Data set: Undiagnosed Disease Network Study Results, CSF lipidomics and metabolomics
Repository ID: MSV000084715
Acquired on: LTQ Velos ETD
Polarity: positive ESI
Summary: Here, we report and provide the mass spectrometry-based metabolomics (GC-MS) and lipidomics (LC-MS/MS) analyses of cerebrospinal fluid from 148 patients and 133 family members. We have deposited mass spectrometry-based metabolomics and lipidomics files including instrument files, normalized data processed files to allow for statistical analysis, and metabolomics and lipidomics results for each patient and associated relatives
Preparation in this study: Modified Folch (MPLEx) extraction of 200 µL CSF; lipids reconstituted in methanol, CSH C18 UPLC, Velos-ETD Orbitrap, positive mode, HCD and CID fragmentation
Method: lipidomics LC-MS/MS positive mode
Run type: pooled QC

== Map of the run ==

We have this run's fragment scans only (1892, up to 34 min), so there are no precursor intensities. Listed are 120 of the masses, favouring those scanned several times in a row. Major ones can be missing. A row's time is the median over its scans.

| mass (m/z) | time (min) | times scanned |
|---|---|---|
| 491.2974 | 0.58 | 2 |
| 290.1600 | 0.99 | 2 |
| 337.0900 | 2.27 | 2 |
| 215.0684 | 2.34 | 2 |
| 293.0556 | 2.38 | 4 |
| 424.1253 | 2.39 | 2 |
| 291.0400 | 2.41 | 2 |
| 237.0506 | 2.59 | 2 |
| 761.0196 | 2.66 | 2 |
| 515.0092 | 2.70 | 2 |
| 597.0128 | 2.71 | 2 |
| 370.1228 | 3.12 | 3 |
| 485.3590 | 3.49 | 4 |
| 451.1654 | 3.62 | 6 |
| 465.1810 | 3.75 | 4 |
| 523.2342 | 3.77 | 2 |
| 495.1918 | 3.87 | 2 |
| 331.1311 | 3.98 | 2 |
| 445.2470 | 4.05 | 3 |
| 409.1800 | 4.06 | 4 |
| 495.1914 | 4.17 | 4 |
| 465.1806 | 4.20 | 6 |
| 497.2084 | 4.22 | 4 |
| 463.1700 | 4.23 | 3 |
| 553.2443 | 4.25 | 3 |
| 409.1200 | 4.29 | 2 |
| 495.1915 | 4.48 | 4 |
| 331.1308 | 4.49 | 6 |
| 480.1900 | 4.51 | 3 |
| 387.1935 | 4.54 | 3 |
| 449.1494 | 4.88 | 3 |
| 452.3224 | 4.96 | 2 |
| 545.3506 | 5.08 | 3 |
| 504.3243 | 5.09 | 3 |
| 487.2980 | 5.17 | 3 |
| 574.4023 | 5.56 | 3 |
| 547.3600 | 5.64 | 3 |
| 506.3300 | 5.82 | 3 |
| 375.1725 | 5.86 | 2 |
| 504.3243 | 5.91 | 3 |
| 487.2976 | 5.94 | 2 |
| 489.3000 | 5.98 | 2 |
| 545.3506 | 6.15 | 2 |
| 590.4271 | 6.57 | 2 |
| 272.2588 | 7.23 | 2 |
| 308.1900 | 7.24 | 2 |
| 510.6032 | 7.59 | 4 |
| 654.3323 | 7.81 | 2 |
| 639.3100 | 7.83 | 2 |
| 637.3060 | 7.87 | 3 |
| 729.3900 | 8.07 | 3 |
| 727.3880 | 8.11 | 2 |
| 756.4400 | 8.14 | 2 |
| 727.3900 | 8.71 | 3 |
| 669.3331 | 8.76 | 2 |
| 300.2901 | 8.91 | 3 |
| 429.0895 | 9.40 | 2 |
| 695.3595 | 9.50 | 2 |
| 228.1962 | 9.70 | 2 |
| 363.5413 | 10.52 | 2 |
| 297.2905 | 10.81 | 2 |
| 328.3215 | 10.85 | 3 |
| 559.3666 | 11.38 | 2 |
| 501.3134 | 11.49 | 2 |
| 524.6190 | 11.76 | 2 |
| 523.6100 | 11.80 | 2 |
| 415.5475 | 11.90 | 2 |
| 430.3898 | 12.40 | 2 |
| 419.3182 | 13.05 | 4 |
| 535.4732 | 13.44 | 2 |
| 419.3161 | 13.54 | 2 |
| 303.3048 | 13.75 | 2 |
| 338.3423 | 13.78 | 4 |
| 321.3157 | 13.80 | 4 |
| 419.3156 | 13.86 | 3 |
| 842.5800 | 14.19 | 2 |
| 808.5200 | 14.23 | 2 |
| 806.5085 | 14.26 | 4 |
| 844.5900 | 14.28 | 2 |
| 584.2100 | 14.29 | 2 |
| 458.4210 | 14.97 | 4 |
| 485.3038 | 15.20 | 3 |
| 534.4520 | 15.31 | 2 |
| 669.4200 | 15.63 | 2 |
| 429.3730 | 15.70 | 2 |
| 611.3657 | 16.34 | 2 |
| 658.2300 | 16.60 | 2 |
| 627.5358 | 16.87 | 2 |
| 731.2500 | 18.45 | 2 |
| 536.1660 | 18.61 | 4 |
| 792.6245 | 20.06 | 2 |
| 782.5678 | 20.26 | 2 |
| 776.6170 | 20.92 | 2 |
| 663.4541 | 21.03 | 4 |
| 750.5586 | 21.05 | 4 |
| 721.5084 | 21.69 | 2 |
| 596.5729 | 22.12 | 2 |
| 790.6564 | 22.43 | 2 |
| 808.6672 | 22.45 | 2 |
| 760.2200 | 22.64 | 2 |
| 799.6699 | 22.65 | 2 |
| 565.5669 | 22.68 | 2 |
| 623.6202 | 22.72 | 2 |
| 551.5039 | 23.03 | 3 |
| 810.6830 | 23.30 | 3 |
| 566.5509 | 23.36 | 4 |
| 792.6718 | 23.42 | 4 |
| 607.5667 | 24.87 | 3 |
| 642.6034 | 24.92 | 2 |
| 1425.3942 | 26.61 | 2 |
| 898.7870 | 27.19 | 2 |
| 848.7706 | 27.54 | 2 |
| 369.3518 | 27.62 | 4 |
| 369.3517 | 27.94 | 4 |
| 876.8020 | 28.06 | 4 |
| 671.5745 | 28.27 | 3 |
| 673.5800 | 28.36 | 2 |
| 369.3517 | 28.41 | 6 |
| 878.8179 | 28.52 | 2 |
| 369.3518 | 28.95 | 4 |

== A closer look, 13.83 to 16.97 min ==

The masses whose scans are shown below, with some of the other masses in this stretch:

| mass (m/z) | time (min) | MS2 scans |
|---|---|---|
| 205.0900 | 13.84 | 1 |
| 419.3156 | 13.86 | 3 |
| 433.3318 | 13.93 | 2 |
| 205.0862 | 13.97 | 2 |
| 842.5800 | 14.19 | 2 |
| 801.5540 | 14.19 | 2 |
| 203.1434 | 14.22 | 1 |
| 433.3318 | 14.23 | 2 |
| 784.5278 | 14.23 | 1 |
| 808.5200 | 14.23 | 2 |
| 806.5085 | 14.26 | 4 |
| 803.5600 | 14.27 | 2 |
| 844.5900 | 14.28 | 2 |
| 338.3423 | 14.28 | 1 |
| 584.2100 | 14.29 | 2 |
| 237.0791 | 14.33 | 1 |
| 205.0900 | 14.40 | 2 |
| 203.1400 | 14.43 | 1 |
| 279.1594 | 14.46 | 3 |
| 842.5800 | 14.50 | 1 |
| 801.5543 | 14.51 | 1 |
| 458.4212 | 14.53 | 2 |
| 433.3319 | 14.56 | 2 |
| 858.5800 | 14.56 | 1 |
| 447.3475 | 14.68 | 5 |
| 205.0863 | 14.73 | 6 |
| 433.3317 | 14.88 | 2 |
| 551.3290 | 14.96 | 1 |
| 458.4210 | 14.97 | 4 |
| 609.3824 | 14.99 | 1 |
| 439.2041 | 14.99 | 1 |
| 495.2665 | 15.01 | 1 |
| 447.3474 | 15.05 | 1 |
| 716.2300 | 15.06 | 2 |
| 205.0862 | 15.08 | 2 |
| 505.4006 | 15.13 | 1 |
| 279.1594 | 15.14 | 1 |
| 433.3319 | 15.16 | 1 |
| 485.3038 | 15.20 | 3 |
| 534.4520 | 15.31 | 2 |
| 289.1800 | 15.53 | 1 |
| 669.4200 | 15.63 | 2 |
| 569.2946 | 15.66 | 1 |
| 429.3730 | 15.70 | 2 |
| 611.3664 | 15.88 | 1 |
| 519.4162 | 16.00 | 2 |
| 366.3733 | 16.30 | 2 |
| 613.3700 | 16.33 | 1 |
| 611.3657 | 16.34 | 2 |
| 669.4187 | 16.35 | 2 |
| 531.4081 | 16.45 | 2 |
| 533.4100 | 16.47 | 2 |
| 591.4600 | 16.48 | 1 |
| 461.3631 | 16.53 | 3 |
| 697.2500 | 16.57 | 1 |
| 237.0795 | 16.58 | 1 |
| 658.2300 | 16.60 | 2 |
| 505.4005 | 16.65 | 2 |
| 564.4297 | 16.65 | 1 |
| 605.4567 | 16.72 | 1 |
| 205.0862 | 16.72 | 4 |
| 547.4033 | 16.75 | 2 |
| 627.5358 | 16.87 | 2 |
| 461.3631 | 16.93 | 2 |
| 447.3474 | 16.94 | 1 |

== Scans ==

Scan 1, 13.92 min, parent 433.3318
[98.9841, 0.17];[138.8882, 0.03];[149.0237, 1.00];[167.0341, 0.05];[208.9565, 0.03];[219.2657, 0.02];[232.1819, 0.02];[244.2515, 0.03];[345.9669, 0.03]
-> C27H45O4+; most likely C27H44O4 as [M+H]+. No structure assigned. Confidence 0.74. Likely class: Benzene and substituted derivatives.
Fragment ions:
167.0341 C8H7O4+
149.0237 C8H5O3+
Ranked candidates for C27H44O4 [M+H]+:
10% 2-O-decyl 1-O-nonyl benzene-1,2-dicarboxylate, CCCCCCCCCCOC(=O)c1ccccc1C(=O)OCCCCCCCCC
90% none of these

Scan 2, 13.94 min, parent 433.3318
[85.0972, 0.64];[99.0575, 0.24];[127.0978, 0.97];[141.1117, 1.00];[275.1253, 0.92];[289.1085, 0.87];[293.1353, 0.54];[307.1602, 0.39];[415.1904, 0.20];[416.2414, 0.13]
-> Best ion formula, uncertain: C27H45O4+. This scan alone may not settle the call. Some main peaks are unassigned, so the spectrum may be mixed.

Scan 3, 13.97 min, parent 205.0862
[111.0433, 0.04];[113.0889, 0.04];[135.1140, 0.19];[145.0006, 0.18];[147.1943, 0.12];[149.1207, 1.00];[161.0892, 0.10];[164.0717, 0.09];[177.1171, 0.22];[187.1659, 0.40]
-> Composition C12H13O3+; not identified further. This scan alone may not settle the call. Some main peaks are unassigned, so the spectrum may be mixed.

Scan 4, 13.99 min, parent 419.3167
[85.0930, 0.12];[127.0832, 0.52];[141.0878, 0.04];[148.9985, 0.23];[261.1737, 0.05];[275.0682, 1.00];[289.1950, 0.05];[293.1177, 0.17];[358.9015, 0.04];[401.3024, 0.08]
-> Best ion formula, uncertain: C26H43O4+. This scan alone may not settle the call. Some main peaks are unassigned, so the spectrum may be mixed.

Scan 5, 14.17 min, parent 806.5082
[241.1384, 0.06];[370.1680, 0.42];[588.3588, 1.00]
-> C48H69N3NaO6+; most likely C48H69N3O6 as [M+Na]+. No structure assigned. Confidence 0.75. Likely class: Benzene and substituted derivatives. This scan alone may not settle the call.
Fragment ions:
370.1680 C24H22N2O2+•

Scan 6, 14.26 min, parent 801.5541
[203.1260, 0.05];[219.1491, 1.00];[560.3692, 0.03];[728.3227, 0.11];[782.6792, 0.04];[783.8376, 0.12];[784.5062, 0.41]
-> Comes out with scan 5, and the two masses fit one molecule, C48H69N3O6, as [M+Na]+ there and [M+NH4]+ here. Tentatively Irganox 3114, CC(C)(C)c1cc(Cn2c(=O)n(Cc3cc(C(C)(C)C)c(O)c(C(C)(C)C)c3)c(=O)n(Cc3cc(C(C)(C)C)c(O)c(C(C)(C)C)c3)c2=O)cc(C(C)(C)C)c1O (C48H69N3O6, [M+NH4]+). Confidence 0.62. Likely class: Benzene and substituted derivatives. This scan alone may not settle the call.
Fragment ions:
219.1491 C13H19N2O+
Ranked candidates for C48H69N3O6 [M+NH4]+:
62% Irganox 3114, CC(C)(C)c1cc(Cn2c(=O)n(Cc3cc(C(C)(C)C)c(O)c(C(C)(C)C)c3)c(=O)n(Cc3cc(C(C)(C)C)c(O)c(C(C)(C)C)c3)c2=O)cc(C(C)(C)C)c1O
38% none of these

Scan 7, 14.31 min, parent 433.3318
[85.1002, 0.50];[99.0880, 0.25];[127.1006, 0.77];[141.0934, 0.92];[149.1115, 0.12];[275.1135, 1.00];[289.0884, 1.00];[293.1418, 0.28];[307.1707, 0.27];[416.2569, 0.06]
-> Best ion formula, uncertain: C27H45O4+. This scan alone may not settle the call. Some main peaks are unassigned, so the spectrum may be mixed.

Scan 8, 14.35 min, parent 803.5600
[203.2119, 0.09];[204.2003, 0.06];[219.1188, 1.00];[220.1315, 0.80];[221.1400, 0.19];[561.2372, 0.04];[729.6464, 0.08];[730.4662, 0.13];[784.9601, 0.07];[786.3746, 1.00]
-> Best ion formula, uncertain: C48H73N4O6+. What was isolated is the M+2 isotope of that ion.

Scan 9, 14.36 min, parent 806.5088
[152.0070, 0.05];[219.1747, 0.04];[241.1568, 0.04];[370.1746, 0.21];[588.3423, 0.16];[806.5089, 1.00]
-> Appears at about the same time as scan 6, and the two masses fit one molecule, C48H69N3O6, as [M+NH4]+ there and [M+Na]+ here. From this scan alone: Tentatively CC(C)Cc1cc(Cn2c(=O)n(Cc3cc(CC(C)C)c(O)c(C(C)(C)C)c3)c(=O)n(Cc3cc(CC(C)C)c(O)c(C(C)(C)C)c3)c2=O)cc(C(C)(C)C)c1O or a related isomer (C48H69N3O6, [M+Na]+). Confidence 0.51. Likely class: Benzene and substituted derivatives.
Fragment ions:
806.5089 C48H69N3NaO6+ (precursor)
370.1746 C18H25N3NaO4+
241.1568 C15H22NaO+
219.1747 C15H23O+
152.0070 C3H3N3NaO3+

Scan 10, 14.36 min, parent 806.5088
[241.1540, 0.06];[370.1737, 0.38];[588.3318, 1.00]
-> Appears at about the same time as scan 6, and together they fit one molecule, C48H69N3O6, as [M+NH4]+ there and [M+Na]+ here. So this ion is probably C48H69N3NaO6+.
Fragment ions:
370.1737 C18H25N3NaO4+

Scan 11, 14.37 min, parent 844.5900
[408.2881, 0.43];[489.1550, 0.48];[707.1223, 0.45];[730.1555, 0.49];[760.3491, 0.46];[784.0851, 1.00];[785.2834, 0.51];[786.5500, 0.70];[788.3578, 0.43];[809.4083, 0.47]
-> Best ion formula, uncertain: C49H83NO8P+. This scan alone may not settle the call.

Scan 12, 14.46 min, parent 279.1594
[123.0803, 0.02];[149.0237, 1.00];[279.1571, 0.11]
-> Tentatively Dibutyl phthalate, CCCCOC(=O)c1ccccc1C(=O)OCCCC or a related isomer (C16H22O4, [M+H]+). Confidence 0.52. Likely class: Benzene and substituted derivatives.
Fragment ions:
279.1571 C16H23O4+ (precursor)
149.0237 C8H5O3+ (loss of C8H18O)

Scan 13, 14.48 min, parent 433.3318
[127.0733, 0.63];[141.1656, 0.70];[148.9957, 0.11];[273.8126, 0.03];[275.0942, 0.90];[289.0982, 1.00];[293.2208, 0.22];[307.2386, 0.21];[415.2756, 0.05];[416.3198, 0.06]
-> Best ion formula, uncertain: C27H45O4+. This scan alone may not settle the call. Some main peaks are unassigned, so the spectrum may be mixed.

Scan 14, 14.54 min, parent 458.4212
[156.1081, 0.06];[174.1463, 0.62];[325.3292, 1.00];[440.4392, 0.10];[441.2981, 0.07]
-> Composition C27H56NO4+; not identified further. This scan alone may not settle the call.

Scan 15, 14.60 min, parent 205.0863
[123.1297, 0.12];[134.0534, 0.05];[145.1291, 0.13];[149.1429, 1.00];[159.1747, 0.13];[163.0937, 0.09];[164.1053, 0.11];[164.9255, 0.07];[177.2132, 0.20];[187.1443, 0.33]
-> Best ion formula, uncertain: C12H13O3+. This scan alone may not settle the call. Some main peaks are unassigned, so the spectrum may be mixed.

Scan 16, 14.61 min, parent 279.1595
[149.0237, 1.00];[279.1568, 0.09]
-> C16H23O4+; most likely C16H22O4 as [M+H]+. No structure assigned. Confidence 0.78. Likely class: Benzene and substituted derivatives.
Fragment ions:
279.1568 C16H23O4+ (precursor)
149.0237 C8H5O3+ (loss of C8H18O)
Ranked candidates for C16H22O4 [M+H]+:
30% Dibutyl phthalate, CCCCOC(=O)c1ccccc1C(=O)OCCCC
7% Diisobutyl phthalate, CC(C)COC(=O)c1ccccc1C(=O)OCC(C)C
7% Octyl hydrogen phthalate, CCCCCCCCOC(=O)c1ccccc1C(=O)O
56% none of these

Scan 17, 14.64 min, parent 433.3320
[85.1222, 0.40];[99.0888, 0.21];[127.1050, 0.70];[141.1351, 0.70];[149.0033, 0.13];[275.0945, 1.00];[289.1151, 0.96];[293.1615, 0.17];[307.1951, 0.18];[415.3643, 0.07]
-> Best ion formula, uncertain: C27H45O4+. This scan alone may not settle the call. Some main peaks are unassigned, so the spectrum may be mixed.

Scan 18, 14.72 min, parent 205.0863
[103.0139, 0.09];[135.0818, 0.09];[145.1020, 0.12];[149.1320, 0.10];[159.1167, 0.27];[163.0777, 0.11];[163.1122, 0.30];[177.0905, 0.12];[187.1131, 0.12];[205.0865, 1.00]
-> Best ion formula, uncertain: C12H13O3+. This scan alone may not settle the call.

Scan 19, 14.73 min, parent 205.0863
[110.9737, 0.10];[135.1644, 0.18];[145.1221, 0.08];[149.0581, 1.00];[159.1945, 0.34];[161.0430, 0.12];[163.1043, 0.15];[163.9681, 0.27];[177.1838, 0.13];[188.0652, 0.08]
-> Best ion formula, uncertain: C12H13O3+. This scan alone may not settle the call. Some main peaks are unassigned, so the spectrum may be mixed.

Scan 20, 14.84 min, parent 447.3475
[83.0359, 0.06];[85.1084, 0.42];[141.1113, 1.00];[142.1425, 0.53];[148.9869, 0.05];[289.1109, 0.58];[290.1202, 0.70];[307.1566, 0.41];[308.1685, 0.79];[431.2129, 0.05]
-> Best ion formula, uncertain: C28H47O4+. This scan alone may not settle the call. Some main peaks are unassigned, so the spectrum may be mixed.

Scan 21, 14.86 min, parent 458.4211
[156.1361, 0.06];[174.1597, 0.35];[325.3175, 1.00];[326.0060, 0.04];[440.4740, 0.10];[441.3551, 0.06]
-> Best ion formula, uncertain: C27H56NO4+. This scan alone may not settle the call.

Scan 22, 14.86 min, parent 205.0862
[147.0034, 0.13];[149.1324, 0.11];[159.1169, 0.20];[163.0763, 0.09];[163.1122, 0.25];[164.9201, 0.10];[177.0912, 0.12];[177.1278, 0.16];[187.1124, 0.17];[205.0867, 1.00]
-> Best ion formula, uncertain: C12H13O3+. This scan alone may not settle the call.

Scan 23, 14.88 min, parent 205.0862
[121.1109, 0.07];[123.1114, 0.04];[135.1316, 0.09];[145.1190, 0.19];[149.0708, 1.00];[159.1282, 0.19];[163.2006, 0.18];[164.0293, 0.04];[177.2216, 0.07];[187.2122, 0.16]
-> Best ion formula, uncertain: C12H13O3+. This scan alone may not settle the call. Some main peaks are unassigned, so the spectrum may be mixed.

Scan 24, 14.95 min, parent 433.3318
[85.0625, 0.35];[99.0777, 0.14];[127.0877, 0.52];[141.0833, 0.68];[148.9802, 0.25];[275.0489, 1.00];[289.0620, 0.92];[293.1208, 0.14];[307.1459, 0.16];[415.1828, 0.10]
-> Best ion formula, uncertain: C27H45O4+. This scan alone may not settle the call. Some main peaks are unassigned, so the spectrum may be mixed.

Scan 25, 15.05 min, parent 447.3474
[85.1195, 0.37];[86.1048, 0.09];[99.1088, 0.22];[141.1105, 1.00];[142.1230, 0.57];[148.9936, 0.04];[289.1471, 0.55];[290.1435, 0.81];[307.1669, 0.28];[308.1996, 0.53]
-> Best ion formula, uncertain: C28H47O4+. This scan alone may not settle the call. Some main peaks are unassigned, so the spectrum may be mixed.

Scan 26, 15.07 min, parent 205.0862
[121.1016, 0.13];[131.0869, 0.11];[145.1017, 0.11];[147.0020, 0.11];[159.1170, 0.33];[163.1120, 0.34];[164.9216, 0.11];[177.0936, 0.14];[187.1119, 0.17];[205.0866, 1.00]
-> Best ion formula, uncertain: C12H13O3+. This scan alone may not settle the call.

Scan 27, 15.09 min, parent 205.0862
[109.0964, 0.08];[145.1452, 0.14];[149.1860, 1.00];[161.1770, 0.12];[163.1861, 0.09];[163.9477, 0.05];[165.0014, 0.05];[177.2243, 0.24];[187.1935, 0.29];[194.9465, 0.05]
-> Best ion formula, uncertain: C12H13O3+. This scan alone may not settle the call. Some main peaks are unassigned, so the spectrum may be mixed.

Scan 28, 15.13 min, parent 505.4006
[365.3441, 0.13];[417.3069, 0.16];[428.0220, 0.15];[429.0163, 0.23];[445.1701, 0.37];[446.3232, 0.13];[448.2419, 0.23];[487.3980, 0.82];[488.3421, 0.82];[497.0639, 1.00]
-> Best ion formula, uncertain: C30H53N2O4+. This scan alone may not settle the call. Some main peaks are unassigned, so the spectrum may be mixed.

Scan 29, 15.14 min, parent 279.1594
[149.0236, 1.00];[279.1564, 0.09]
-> Tentatively Dibutyl phthalate, CCCCOC(=O)c1ccccc1C(=O)OCCCC or a related isomer (C16H22O4, [M+H]+). Confidence 0.52. Likely class: Benzene and substituted derivatives.
Fragment ions:
279.1564 C16H23O4+ (precursor)
149.0236 C8H5O3+ (loss of C8H18O)

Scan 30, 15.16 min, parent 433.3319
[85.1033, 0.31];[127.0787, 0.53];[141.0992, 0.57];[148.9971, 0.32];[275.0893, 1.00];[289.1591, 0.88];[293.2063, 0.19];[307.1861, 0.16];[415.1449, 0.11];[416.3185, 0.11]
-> Best ion formula, uncertain: C27H45O4+. This scan alone may not settle the call. Some main peaks are unassigned, so the spectrum may be mixed.

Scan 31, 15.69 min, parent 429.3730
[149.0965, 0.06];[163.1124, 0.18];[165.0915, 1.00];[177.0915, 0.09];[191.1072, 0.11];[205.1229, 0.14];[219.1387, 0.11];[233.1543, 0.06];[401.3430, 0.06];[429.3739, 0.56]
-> Composition C29H49O2+; not identified further. Confidence 0.98. Likely class: Prenol lipids.
Fragment ions:
429.3739 C29H49O2+ (precursor)
401.3430 C27H45O2+ (loss of C2H4)
233.1543 C15H21O2+ (loss of C14H28)
219.1387 C14H19O2+
205.1229 C13H17O2+
191.1072 C12H15O2+
177.0915 C11H13O2+
165.0915 C10H13O2+
163.1124 C11H15O+
149.0965 C10H13O+

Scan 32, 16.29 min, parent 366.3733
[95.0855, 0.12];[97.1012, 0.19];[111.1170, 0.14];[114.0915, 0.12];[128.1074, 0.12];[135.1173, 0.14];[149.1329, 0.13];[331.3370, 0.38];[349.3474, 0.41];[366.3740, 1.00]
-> C24H48NO+; most likely C24H47NO as [M+H]+. No structure assigned. Confidence 0.98. Likely class: Fatty Acyls.
Fragment ions:
366.3740 C24H48NO+ (precursor)
349.3474 C24H45O+ (loss of NH3)
331.3370 C24H43+ (loss of H2O + NH3)
149.1329 C11H17+
135.1173 C10H15+
128.1074 C7H14NO+
114.0915 C6H12NO+
111.1170 C8H15+
97.1012 C7H13+
95.0855 C7H11+

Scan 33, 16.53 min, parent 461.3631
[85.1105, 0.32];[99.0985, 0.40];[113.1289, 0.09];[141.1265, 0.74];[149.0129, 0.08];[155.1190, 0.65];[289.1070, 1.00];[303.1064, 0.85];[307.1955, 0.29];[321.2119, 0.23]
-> Best ion formula, uncertain: C29H49O4+. This scan alone may not settle the call. Some main peaks are unassigned, so the spectrum may be mixed.

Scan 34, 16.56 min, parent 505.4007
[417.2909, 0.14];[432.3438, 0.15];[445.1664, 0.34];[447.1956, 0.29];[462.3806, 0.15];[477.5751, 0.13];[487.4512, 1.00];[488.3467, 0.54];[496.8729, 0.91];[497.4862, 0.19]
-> Best ion formula, uncertain: C30H53N2O4+. This scan alone may not settle the call. Some main peaks are unassigned, so the spectrum may be mixed.

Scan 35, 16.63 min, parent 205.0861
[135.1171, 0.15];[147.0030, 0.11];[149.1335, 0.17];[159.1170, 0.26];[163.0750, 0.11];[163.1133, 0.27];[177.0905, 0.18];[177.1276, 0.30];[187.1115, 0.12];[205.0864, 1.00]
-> Best ion formula, uncertain: C12H13O3+. This scan alone may not settle the call.

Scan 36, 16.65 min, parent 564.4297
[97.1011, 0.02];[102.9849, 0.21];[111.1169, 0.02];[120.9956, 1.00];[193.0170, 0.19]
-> Composition C30H62NO6S+; not identified further. Confidence 0.92.
Fragment ions:
193.0170 C6H9O5S+
120.9956 C3H5O3S+
102.9849 C3H3O2S+

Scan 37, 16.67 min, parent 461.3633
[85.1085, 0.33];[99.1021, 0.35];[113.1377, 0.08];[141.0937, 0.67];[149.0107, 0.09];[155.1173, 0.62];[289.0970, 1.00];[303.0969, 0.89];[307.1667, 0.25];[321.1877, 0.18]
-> Best ion formula, uncertain: C29H49O4+. This scan alone may not settle the call. Some main peaks are unassigned, so the spectrum may be mixed.

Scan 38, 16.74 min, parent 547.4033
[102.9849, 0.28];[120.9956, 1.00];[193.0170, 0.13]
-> Best ion formula, uncertain: C30H59O6S+. Confidence 0.88.
Fragment ions:
193.0170 C6H9O5S+
120.9956 C3H5O3S+
102.9849 C3H3O2S+

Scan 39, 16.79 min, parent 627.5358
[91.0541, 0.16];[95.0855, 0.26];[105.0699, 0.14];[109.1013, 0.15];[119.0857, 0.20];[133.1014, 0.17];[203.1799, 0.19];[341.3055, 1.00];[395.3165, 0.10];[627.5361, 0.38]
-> Best ion formula, uncertain: C41H71O4+.
Fragment ions:
627.5361 C41H71O4+ (precursor)
395.3165 C24H43O4+
341.3055 C21H41O3+
203.1799 C15H23+
133.1014 C10H13+
119.0857 C9H11+
109.1013 C8H13+
105.0699 C8H9+
95.0855 C7H11+
91.0541 C7H7+

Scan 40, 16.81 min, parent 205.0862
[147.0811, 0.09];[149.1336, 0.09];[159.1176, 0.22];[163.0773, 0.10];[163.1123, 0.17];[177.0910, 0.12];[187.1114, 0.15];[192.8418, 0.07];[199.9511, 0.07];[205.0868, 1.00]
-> Best ion formula, uncertain: C12H13O3+. This scan alone may not settle the call.

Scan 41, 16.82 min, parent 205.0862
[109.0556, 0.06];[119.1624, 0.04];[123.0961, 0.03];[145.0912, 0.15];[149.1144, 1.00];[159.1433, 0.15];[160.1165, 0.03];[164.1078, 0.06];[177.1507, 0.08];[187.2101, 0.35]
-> Composition C12H13O3+; not identified further. This scan alone may not settle the call. Some main peaks are unassigned, so the spectrum may be mixed.

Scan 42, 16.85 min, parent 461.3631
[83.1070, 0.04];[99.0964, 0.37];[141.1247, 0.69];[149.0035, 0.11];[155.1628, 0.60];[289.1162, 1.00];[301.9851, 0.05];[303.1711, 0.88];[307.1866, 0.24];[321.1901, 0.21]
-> Best ion formula, uncertain: C29H49O4+. This scan alone may not settle the call. Some main peaks are unassigned, so the spectrum may be mixed.

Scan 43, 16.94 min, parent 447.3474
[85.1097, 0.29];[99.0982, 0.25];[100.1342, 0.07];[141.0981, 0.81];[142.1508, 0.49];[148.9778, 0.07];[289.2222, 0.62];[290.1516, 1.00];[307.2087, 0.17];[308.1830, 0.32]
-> Best ion formula, uncertain: C28H47O4+. Some main peaks are unassigned, so the spectrum may be mixed.

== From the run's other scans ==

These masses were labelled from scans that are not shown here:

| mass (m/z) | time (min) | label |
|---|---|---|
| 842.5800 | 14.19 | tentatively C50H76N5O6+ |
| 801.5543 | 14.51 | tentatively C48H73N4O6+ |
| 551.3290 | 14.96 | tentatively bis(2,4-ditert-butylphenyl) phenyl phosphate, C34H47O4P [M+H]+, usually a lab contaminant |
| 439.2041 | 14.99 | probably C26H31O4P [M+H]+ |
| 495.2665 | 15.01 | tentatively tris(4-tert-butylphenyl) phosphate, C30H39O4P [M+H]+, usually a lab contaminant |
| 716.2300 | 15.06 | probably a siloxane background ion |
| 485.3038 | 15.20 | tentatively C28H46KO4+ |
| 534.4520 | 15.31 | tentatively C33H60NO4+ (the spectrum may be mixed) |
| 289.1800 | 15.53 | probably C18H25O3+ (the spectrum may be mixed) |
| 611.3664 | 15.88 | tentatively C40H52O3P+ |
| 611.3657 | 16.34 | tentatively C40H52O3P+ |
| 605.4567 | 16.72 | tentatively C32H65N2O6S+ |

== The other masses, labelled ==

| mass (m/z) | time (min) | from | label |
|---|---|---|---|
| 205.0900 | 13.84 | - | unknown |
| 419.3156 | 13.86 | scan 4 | tentatively C26H43O4+ (the spectrum may be mixed) |
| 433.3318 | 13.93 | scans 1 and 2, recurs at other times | probably C27H44O4 [M+H]+ (perhaps background, or a peak's tail) |
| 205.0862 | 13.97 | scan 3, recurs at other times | probably C12H13O3+ (the spectrum may be mixed) (perhaps background, or a peak's tail) |
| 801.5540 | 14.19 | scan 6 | tentatively Irganox 3114, C48H69N3O6 [M+NH4]+, usually a lab contaminant |
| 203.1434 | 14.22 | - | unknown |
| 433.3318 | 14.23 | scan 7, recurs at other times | tentatively C27H45O4+ (the spectrum may be mixed) (perhaps background, or a peak's tail) |
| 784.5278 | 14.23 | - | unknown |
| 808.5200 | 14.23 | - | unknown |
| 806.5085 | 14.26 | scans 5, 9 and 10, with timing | tentatively CC(C)Cc1cc(Cn2c(=O)n(Cc3cc(CC(C)C)c(O)c(C(C)(C)C)c3)c(=O)n(Cc3cc(CC(C)C)c(O)c(C(C)(C)C)c3)c2=O)cc(C(C)(C)C)c1O or an isomer, C48H69N3O6 [M+Na]+, usually a lab contaminant, though it may just be [M+Na]+ of the molecule that gives 801.5540 (tentatively Irganox 3114), usually a lab contaminant |
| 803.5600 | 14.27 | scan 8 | perhaps an isotope peak of C48H73N4O6+ |
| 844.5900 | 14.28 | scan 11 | tentatively C49H83NO8P+ |
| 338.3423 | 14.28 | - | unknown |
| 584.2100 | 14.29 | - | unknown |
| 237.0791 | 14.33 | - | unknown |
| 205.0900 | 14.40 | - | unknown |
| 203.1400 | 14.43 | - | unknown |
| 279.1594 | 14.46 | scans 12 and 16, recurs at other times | tentatively Dibutyl phthalate or an isomer, C16H22O4 [M+H]+, usually a lab contaminant (perhaps background, or a peak's tail) |
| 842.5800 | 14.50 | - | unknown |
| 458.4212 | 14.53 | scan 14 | probably C27H56NO4+ |
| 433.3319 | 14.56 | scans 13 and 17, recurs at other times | tentatively C27H45O4+ (the spectrum may be mixed) (perhaps background, or a peak's tail) |
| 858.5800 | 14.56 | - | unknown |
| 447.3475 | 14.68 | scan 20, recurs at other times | tentatively C28H47O4+ (the spectrum may be mixed) (perhaps background, or a peak's tail) |
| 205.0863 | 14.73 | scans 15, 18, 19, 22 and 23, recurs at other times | tentatively C12H13O3+ (the spectrum may be mixed) (perhaps background, or a peak's tail) |
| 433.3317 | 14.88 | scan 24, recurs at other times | tentatively C27H45O4+ (the spectrum may be mixed) (perhaps background, or a peak's tail) |
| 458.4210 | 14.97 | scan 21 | tentatively C27H56NO4+ |
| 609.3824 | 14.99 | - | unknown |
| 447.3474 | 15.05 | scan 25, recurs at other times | tentatively C28H47O4+ (the spectrum may be mixed) (perhaps background, or a peak's tail) |
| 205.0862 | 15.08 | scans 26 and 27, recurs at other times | tentatively C12H13O3+ (perhaps background, or a peak's tail) |
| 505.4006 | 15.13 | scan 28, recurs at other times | tentatively C30H53N2O4+ (the spectrum may be mixed) (perhaps background, or a peak's tail) |
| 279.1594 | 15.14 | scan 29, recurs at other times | tentatively Dibutyl phthalate or an isomer, C16H22O4 [M+H]+, usually a lab contaminant (perhaps background, or a peak's tail) |
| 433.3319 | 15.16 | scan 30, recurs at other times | tentatively C27H45O4+ (the spectrum may be mixed) (perhaps background, or a peak's tail) |
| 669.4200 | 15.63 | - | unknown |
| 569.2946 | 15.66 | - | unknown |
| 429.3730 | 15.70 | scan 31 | C29H49O2+ |
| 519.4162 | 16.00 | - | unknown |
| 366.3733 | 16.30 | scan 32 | probably C24H47NO [M+H]+ |
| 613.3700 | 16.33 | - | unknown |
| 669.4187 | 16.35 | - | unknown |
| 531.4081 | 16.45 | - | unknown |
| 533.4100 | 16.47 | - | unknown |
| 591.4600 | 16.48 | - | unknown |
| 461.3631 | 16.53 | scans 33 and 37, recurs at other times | tentatively C29H49O4+ (the spectrum may be mixed) (perhaps background, or a peak's tail) |
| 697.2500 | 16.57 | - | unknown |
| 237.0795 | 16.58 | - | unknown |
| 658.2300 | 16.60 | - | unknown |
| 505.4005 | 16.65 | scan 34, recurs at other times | tentatively C30H53N2O4+ (the spectrum may be mixed) (perhaps background, or a peak's tail) |
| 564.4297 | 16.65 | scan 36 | C30H62NO6S+ |
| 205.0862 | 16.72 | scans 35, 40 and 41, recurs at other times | tentatively C12H13O3+ (perhaps background, or a peak's tail) |
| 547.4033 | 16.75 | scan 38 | tentatively C30H59O6S+ |
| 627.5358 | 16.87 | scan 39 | tentatively C41H71O4+ |
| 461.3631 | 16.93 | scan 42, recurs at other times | tentatively C29H49O4+ (the spectrum may be mixed) (perhaps background, or a peak's tail) |
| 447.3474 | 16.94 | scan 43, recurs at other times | tentatively C28H47O4+ (the spectrum may be mixed) (perhaps background, or a peak's tail) |